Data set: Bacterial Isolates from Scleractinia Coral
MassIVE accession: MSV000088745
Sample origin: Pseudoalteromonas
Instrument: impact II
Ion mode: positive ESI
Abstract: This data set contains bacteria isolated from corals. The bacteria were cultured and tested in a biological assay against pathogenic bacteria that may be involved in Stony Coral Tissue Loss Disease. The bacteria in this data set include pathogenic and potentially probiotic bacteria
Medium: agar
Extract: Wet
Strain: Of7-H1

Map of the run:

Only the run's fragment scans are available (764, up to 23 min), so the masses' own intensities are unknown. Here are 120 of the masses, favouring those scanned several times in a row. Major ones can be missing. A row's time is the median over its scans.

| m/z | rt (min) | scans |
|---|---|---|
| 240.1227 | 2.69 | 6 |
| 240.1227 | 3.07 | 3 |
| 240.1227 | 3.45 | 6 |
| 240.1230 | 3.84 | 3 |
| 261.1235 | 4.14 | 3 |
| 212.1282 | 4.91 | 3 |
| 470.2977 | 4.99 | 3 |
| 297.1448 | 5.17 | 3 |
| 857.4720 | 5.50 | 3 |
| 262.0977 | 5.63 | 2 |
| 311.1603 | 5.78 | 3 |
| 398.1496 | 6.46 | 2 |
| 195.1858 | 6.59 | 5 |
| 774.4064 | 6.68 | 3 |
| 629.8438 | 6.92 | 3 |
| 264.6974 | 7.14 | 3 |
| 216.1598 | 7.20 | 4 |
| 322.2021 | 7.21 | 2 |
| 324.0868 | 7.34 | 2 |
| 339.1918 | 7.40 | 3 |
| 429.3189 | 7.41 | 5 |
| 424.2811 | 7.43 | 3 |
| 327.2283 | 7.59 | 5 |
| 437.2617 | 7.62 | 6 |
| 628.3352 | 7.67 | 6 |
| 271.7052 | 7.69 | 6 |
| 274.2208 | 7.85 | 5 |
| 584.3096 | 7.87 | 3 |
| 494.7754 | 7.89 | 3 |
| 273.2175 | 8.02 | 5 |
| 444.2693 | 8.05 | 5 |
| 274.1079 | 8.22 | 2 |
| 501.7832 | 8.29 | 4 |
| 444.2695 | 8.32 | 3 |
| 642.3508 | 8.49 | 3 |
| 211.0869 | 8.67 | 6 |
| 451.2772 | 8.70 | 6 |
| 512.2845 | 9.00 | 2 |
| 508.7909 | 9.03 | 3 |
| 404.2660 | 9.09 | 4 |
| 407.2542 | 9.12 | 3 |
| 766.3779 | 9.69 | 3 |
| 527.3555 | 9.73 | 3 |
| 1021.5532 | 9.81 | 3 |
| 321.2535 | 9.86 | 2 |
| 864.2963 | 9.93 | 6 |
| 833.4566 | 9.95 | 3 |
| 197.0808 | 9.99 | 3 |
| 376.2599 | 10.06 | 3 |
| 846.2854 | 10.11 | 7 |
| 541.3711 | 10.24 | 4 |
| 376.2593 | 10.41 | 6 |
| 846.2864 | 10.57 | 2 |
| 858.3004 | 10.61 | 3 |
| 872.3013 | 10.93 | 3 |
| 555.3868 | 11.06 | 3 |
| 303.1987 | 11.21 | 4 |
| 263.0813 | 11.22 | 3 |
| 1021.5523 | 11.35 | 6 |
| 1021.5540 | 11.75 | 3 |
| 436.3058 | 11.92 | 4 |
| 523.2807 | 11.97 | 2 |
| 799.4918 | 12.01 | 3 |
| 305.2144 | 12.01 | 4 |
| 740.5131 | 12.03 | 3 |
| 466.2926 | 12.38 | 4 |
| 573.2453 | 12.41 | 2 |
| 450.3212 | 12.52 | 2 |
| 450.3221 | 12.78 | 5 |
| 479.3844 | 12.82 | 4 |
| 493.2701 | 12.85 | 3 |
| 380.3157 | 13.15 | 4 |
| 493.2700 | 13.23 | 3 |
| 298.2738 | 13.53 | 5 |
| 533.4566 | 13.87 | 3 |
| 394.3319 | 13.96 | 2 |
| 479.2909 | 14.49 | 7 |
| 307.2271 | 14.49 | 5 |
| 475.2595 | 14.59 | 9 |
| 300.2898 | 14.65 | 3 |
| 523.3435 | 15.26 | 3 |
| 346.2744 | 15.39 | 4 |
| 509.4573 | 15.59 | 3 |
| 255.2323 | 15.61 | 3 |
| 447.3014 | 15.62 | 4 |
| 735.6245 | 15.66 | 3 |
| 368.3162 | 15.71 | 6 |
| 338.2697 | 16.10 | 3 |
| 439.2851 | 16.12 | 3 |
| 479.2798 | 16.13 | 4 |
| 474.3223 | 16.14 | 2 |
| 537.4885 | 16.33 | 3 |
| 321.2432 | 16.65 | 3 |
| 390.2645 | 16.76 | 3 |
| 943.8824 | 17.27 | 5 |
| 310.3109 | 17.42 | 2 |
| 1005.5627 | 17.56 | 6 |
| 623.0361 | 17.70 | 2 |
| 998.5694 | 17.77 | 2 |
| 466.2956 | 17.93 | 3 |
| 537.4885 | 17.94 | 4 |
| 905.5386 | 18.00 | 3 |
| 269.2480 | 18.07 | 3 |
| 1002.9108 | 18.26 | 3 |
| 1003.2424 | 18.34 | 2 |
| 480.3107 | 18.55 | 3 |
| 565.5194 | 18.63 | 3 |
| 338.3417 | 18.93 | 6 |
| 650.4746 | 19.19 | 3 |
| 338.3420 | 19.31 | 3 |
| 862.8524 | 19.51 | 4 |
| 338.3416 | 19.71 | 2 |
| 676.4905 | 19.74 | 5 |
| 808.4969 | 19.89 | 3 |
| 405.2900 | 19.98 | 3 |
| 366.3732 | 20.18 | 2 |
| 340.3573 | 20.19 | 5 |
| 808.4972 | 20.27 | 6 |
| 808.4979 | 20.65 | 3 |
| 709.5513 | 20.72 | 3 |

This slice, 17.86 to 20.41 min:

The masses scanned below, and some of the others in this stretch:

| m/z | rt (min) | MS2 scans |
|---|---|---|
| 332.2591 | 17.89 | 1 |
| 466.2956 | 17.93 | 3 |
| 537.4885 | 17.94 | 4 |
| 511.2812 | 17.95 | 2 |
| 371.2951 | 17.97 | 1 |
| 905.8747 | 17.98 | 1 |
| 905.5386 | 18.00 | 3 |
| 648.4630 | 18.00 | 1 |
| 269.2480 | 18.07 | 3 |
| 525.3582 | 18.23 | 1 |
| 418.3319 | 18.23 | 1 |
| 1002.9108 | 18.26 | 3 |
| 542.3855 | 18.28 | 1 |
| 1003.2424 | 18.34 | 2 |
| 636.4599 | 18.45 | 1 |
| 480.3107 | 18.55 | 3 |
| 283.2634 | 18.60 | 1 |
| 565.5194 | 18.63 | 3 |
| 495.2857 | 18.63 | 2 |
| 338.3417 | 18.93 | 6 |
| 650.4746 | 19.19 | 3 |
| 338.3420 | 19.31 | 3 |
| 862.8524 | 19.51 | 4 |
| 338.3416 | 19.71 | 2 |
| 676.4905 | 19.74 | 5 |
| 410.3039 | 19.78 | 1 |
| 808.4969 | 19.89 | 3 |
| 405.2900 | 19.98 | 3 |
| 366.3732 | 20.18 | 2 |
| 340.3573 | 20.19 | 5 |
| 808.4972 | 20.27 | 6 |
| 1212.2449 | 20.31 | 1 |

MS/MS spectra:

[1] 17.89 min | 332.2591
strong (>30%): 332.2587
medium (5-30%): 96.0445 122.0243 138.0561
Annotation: Ion C21H34NO2+, likely [M+H]+ of C21H33NO2; structure open.

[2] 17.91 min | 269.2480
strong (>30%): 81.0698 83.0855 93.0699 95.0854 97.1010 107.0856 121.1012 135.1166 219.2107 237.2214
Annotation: Peaks explained: 237.2214 C16H29O+, 219.2107 C16H27+, 83.0855 C6H11+. The ion is C17H33O2+. Class: Fatty Acyls. May be an in-source fragment.

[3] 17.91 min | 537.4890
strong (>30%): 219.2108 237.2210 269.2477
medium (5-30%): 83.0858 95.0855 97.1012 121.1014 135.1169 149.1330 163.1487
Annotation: The ion is C34H65O4+. Class: Fatty Acyls.

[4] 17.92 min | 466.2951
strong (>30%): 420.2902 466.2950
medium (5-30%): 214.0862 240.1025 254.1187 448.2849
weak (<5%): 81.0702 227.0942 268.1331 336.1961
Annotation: Assigned ions: 448.2849 C29H38NO3+, 420.2902 C28H38NO2+, 214.0862 C13H12NO2+. Ion C29H40NO4+, likely [M+H]+ of C29H39NO4; structure open.

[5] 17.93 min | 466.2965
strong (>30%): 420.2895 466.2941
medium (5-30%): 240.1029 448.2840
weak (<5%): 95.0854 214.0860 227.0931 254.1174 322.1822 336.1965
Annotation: Fragments: 448.2840 C29H38NO3+, 420.2895 C28H38NO2+, 240.1029 C15H14NO2+, 214.0860 C13H12NO2+. Ion C29H40NO4+, likely [M+H]+ of C29H39NO4; structure open.

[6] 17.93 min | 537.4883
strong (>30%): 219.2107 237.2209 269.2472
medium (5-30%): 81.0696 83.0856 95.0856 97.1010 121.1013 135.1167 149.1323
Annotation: The ion is C34H65O4+. Class: Fatty Acyls.

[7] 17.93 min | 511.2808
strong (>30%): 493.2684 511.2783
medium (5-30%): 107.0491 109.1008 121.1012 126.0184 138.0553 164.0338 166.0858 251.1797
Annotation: Ion C29H39N2O6+, likely [M+H]+ of C29H38N2O6; structure open.
Chance of each structure for C29H38N2O6 [M+H]+: Maltophilin, CCC1CC2CC3C4CC=CC(=O)NCCC(O)C5NC(=O)C(=C(O)C=CC4CC(=O)C3C2C1C)C5=O: 13%; not listed: 87%

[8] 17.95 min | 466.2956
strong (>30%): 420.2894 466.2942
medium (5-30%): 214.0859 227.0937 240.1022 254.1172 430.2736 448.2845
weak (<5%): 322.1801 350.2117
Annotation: The ion is C29H40NO4+.

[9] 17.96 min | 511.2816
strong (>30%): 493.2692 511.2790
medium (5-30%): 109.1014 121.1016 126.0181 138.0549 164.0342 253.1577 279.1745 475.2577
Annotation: Assigned ions: 493.2692 C29H37N2O5+, 164.0342 C8H6NO3+. Ion C29H39N2O6+, likely [M+H]+ of C29H38N2O6; structure open.
Chance of each structure for C29H38N2O6 [M+H]+: Maltophilin, CCC1CC2CC3C4CC=CC(=O)NCCC(O)C5NC(=O)C(=C(O)C=CC4CC(=O)C3C2C1C)C5=O: 13%; not listed: 87%

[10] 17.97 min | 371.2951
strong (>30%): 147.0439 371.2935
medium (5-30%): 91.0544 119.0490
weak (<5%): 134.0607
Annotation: Tentatively 3-(4-hexadecoxyphenyl)prop-2-enoic acid, CCCCCCCCCCCCCCCCOc1ccc(C=CC(=O)O)cc1 or a related isomer (C25H40O3, [M+H-H2O]+).

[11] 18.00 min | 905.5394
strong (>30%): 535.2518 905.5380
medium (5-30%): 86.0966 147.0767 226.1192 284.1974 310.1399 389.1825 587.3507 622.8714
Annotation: Small ions: 86.0966 C5H12N+. Commonly read as 86.0966 (leucine or isoleucine immonium), though other structures fit. No formula scored well. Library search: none.

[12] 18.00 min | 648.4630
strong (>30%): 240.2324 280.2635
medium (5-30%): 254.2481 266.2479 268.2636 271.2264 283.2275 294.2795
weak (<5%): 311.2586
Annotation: Ion C34H67NO8P+, likely [M+H]+ of C34H66NO8P; structure open. Class: Glycerophospholipids.
Chance of each structure for C34H66NO8P [M+H]+: CCCCCCC=CCCCCCCCC(=O)NCCOP(=O)(O)OCC(O)COC(=O)CCCCCCCCCCCC: 18%; CCCCCCC=CCCCCCCCC(=O)OCC(O)COP(=O)(O)OCCNC(=O)CCCCCCCCCCCC: 9%; CCCCCC=CCCCCCCCC(=O)OCC(O)COP(=O)(O)OCCNC(=O)CCCCCCCCCCCCC: 4%; not listed: 69%

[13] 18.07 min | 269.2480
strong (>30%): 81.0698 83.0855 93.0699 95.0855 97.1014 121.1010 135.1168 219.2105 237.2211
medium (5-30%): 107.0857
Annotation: The ion is C17H33O2+. Class: Fatty Acyls.
Chance of each structure for C17H34O3 [M+H-H2O]+: methyl 7-hydroxyhexadecanoate, CCCCCCCCCC(O)CCCCCC(=O)OC: 7%; methyl 10-hydroxyhexadecanoate, CCCCCCC(O)CCCCCCCCC(=O)OC: 7%; methyl 8-hydroxyhexadecanoate, CCCCCCCCC(O)CCCCCCC(=O)OC: 6%; methyl 6-hydroxyhexadecanoate, CCCCCCCCCCC(O)CCCCC(=O)OC: 5%; methyl 9-hydroxyhexadecanoate, CCCCCCCC(O)CCCCCCCC(=O)OC: 3%; not listed: 72%

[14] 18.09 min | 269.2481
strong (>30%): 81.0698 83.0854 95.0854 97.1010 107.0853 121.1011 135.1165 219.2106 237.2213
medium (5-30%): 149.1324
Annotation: Fragments: 237.2213 C16H29O+, 219.2106 C16H27+, 121.1011 C9H13+, 95.0854 C7H11+, 83.0854 C6H11+, 81.0698 C6H9+. The ion is C17H33O2+. Class: Fatty Acyls. May be an in-source fragment.

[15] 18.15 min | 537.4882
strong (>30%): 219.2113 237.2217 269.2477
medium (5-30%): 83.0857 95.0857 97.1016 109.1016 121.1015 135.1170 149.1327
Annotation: The ion is C34H65O4+. Class: Fatty Acyls.

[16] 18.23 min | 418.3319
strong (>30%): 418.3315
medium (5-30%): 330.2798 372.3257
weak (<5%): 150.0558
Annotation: Ion C26H44NO3+, likely [M+H]+ of C26H43NO3; structure open.

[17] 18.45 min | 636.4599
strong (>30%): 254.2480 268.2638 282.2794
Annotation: Fragment formulas: 282.2794 C18H36NO+, 268.2638 C17H34NO+, 254.2480 C16H32NO+. The ion is C33H67NO8P+. Class: Glycerophospholipids.

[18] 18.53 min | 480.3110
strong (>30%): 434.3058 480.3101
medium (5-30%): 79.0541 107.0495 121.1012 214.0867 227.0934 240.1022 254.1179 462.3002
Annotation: The ion is C30H42NO4+.

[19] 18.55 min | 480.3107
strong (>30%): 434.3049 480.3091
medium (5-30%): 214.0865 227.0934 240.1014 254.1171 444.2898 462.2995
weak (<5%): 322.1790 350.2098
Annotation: Fragment formulas: 462.2995 C30H40NO3+, 434.3049 C29H40NO2+. The ion is C30H42NO4+.

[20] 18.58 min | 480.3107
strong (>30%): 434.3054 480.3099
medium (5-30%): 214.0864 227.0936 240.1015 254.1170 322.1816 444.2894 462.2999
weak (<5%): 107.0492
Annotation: Assigned ions: 462.2999 C30H40NO3+, 434.3054 C29H40NO2+, 240.1015 C15H14NO2+. The ion is C30H42NO4+.

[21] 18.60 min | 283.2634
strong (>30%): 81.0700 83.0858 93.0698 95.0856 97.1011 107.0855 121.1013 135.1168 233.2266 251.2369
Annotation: Fragment formulas: 251.2369 C17H31O+, 233.2266 C17H29+, 135.1168 C10H15+, 121.1013 C9H13+, 97.1011 C7H13+, 83.0858 C6H11+. The ion is C18H35O2+. Class: Fatty Acyls.

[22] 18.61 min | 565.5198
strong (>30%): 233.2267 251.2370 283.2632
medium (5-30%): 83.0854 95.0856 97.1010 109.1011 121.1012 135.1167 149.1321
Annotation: The ion is C36H69O4+. Class: Fatty Acyls.

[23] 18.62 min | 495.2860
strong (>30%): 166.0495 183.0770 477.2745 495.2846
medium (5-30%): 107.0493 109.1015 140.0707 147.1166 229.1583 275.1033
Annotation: Ion C29H39N2O5+, likely [M+H]+ of C29H38N2O5; structure open. Class: Prenol lipids.
Chance of each structure for C29H38N2O5 [M+H]+: CCC1C(C)CC2C3CC4=CCC(=O)c5c(O)[nH]c(c5O)CCCNC(=O)C=CCC4C3C3OC3C12: 16%; 10-epi-xanthobaccin C, CCC1CC2CC3C4CC=CC(=O)NCCCC5NC(=O)C(=C(O)C=CC4CC(=O)C3C2C1C)C5=O: 7%; not listed: 77%

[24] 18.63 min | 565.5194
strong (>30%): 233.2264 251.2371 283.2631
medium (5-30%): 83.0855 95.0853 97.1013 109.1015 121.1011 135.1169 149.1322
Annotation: Assigned product ions: 283.2631 C18H35O2+, 251.2371 C17H31O+, 233.2264 C17H29+, 135.1169 C10H15+, 97.1013 C7H13+, 83.0855 C6H11+. The ion is C36H69O4+. Class: Fatty Acyls.

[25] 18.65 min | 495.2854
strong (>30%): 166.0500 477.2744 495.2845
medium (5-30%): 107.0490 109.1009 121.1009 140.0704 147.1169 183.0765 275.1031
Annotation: Assigned product ions: 477.2744 C29H37N2O4+, 275.1031 C14H15N2O4+, 183.0765 C8H11N2O3+, 166.0500 C8H8NO3+, 121.1009 C9H13+, 107.0490 C7H7O+. Ion C29H39N2O5+, likely [M+H]+ of C29H38N2O5; structure open. Class: Prenol lipids.
Chance of each structure for C29H38N2O5 [M+H]+: CCC1C(C)CC2C3CC4=CCC(=O)c5c(O)[nH]c(c5O)CCCNC(=O)C=CCC4C3C3OC3C12: 16%; 10-epi-xanthobaccin C, CCC1CC2CC3C4CC=CC(=O)NCCCC5NC(=O)C(=C(O)C=CC4CC(=O)C3C2C1C)C5=O: 7%; not listed: 77%

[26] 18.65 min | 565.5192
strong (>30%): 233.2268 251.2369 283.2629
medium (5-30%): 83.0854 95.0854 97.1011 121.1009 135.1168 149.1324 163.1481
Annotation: The ion is C36H69O4+. Class: Fatty Acyls.

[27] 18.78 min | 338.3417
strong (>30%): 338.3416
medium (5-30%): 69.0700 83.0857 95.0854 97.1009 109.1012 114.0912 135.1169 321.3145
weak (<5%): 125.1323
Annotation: Tentative: FA 22:1 amide (C22H43NO, [M+H]+). Double-bond position and branching are not determined. Belongs to fatty acid amide.

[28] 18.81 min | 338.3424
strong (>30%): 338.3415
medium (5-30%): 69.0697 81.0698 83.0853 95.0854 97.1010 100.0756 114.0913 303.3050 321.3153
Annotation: C22H43NO, [M+H]+: FA 22:1 amide or an isomer (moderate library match). Double-bond position and branching are not determined. (fatty acid amide)

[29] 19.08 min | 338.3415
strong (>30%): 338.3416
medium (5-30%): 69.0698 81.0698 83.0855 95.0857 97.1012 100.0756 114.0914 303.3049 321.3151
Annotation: Peaks explained: 321.3151 C22H41O+, 97.1012 C7H13+, 83.0855 C6H11+. C22H43NO, [M+H]+: FA 22:1 amide or an isomer (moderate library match). (fatty acid amide)

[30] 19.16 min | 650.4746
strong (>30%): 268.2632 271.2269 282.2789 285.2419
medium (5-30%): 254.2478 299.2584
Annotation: Peaks explained: 299.2584 C18H35O3+, 285.2419 C17H33O3+, 282.2789 C18H36NO+, 271.2269 C16H31O3+, 268.2632 C17H34NO+, 254.2478 C16H32NO+. The ion is C34H69NO8P+. Class: Glycerophospholipids.

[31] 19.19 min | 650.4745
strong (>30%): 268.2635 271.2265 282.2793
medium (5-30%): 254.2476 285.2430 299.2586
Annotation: The ion is C34H69NO8P+. Class: Glycerophospholipids.

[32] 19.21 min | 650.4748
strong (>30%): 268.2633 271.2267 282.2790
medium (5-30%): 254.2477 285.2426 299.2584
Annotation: The ion is C34H69NO8P+. Class: Glycerophospholipids.

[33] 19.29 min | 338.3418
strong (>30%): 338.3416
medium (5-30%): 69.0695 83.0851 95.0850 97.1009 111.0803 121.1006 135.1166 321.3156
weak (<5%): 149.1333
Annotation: The ion is C22H44NO+. Class: Fatty Acyls.

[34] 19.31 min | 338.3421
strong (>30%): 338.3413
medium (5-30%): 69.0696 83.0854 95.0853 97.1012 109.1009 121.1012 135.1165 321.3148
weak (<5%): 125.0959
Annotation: [M+H]+ of C22H43NO. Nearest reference: FA 22:1 amide; the fit is partial. Belongs to fatty acid amide.

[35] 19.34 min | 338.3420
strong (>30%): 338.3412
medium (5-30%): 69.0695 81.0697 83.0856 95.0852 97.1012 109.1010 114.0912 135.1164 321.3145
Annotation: Level 3: C22H43NO | [M+H]+ | FA 22:1 amide or isomer. Class: fatty acid amide.

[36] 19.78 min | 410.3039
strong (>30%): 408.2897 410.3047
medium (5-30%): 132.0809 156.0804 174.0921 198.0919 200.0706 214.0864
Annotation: Ranked ion formulas (unconfirmed): C27H40NO2+, score 0.64; C20H45NO5P+, score 0.09. Assuming C27H40NO2+: fragment formulas: 214.0864 C13H12NO2+, 200.0706 C12H10NO2+, 156.0804 C11H10N+. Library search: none.

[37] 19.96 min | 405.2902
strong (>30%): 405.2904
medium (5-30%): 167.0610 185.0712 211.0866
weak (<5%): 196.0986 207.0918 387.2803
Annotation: Ion C27H37N2O+, likely [M+H]+ of C27H36N2O; structure open. Class: Harmala alkaloids.

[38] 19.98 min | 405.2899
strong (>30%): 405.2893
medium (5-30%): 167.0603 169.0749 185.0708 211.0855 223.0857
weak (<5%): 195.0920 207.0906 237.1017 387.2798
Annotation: Peaks explained: 223.0857 C14H11N2O+, 211.0855 C13H11N2O+. Ion C27H37N2O+, likely [M+H]+ of C27H36N2O; structure open. Class: Harmala alkaloids.

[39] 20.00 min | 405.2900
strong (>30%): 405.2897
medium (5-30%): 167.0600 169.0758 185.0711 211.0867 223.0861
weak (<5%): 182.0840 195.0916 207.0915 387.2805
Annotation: Fragment formulas: 223.0861 C14H11N2O+, 211.0867 C13H11N2O+. Ion C27H37N2O+, likely [M+H]+ of C27H36N2O; structure open. Class: Harmala alkaloids.

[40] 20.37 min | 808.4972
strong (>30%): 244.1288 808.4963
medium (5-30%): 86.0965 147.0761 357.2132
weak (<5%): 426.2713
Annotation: Small ions: 147.0761 C5H11N2O3+, 86.0965 C5H12N+. Commonly read as 86.0965 (leucine or isoleucine immonium), though other structures fit. No formula scored well. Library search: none.

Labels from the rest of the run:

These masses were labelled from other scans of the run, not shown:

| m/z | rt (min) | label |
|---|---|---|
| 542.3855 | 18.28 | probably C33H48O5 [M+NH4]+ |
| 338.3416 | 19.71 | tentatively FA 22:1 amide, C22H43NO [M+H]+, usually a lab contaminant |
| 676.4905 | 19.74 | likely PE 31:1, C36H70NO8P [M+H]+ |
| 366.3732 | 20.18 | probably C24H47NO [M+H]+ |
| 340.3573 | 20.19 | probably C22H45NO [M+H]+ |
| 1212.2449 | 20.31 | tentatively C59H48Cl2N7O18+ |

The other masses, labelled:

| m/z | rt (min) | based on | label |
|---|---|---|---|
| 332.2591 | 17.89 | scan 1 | probably C21H33NO2 [M+H]+ |
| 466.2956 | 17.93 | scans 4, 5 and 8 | probably C29H39NO4 [M+H]+ |
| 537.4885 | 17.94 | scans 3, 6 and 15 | C34H65O4+ |
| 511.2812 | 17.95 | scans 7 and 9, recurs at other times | probably C29H38N2O6 [M+H]+ (perhaps background, or a peak's tail) |
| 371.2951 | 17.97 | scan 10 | tentatively 3-(4-hexadecoxyphenyl)prop-2-enoic acid or an isomer, C25H40O3 [M+H-H2O]+ |
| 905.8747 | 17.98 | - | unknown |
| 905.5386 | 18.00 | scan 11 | unknown |
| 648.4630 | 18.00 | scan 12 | probably C34H66NO8P [M+H]+ |
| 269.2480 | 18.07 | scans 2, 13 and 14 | C17H33O2+ |
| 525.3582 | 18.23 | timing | probably [M+H]+ of the molecule that gives 542.3855 (C33H48O5) |
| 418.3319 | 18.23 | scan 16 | probably C26H43NO3 [M+H]+ |
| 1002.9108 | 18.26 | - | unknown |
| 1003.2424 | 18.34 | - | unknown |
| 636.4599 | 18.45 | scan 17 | C33H67NO8P+ |
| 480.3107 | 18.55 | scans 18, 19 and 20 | C30H42NO4+ |
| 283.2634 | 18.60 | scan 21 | C18H35O2+ |
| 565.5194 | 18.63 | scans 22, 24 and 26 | C36H69O4+ |
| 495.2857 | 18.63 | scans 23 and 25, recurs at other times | probably C29H38N2O5 [M+H]+ (perhaps background, or a peak's tail) |
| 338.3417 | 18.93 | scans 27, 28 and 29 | tentatively FA 22:1 amide or an isomer, C22H43NO [M+H]+, usually a lab contaminant |
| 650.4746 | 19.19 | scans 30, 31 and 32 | C34H69NO8P+ |
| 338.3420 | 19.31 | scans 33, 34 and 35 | tentatively FA 22:1 amide or an isomer, C22H43NO [M+H]+, usually a lab contaminant |
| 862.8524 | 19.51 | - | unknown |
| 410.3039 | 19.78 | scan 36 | unknown |
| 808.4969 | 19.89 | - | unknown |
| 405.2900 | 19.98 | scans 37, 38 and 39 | probably C27H36N2O [M+H]+ |
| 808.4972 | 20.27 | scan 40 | unknown |

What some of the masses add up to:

- At 18.28 min, 2 masses probably come from one molecule, C33H48O5: 542.3855 [M+NH4]+ and 525.3582 [M+H]+.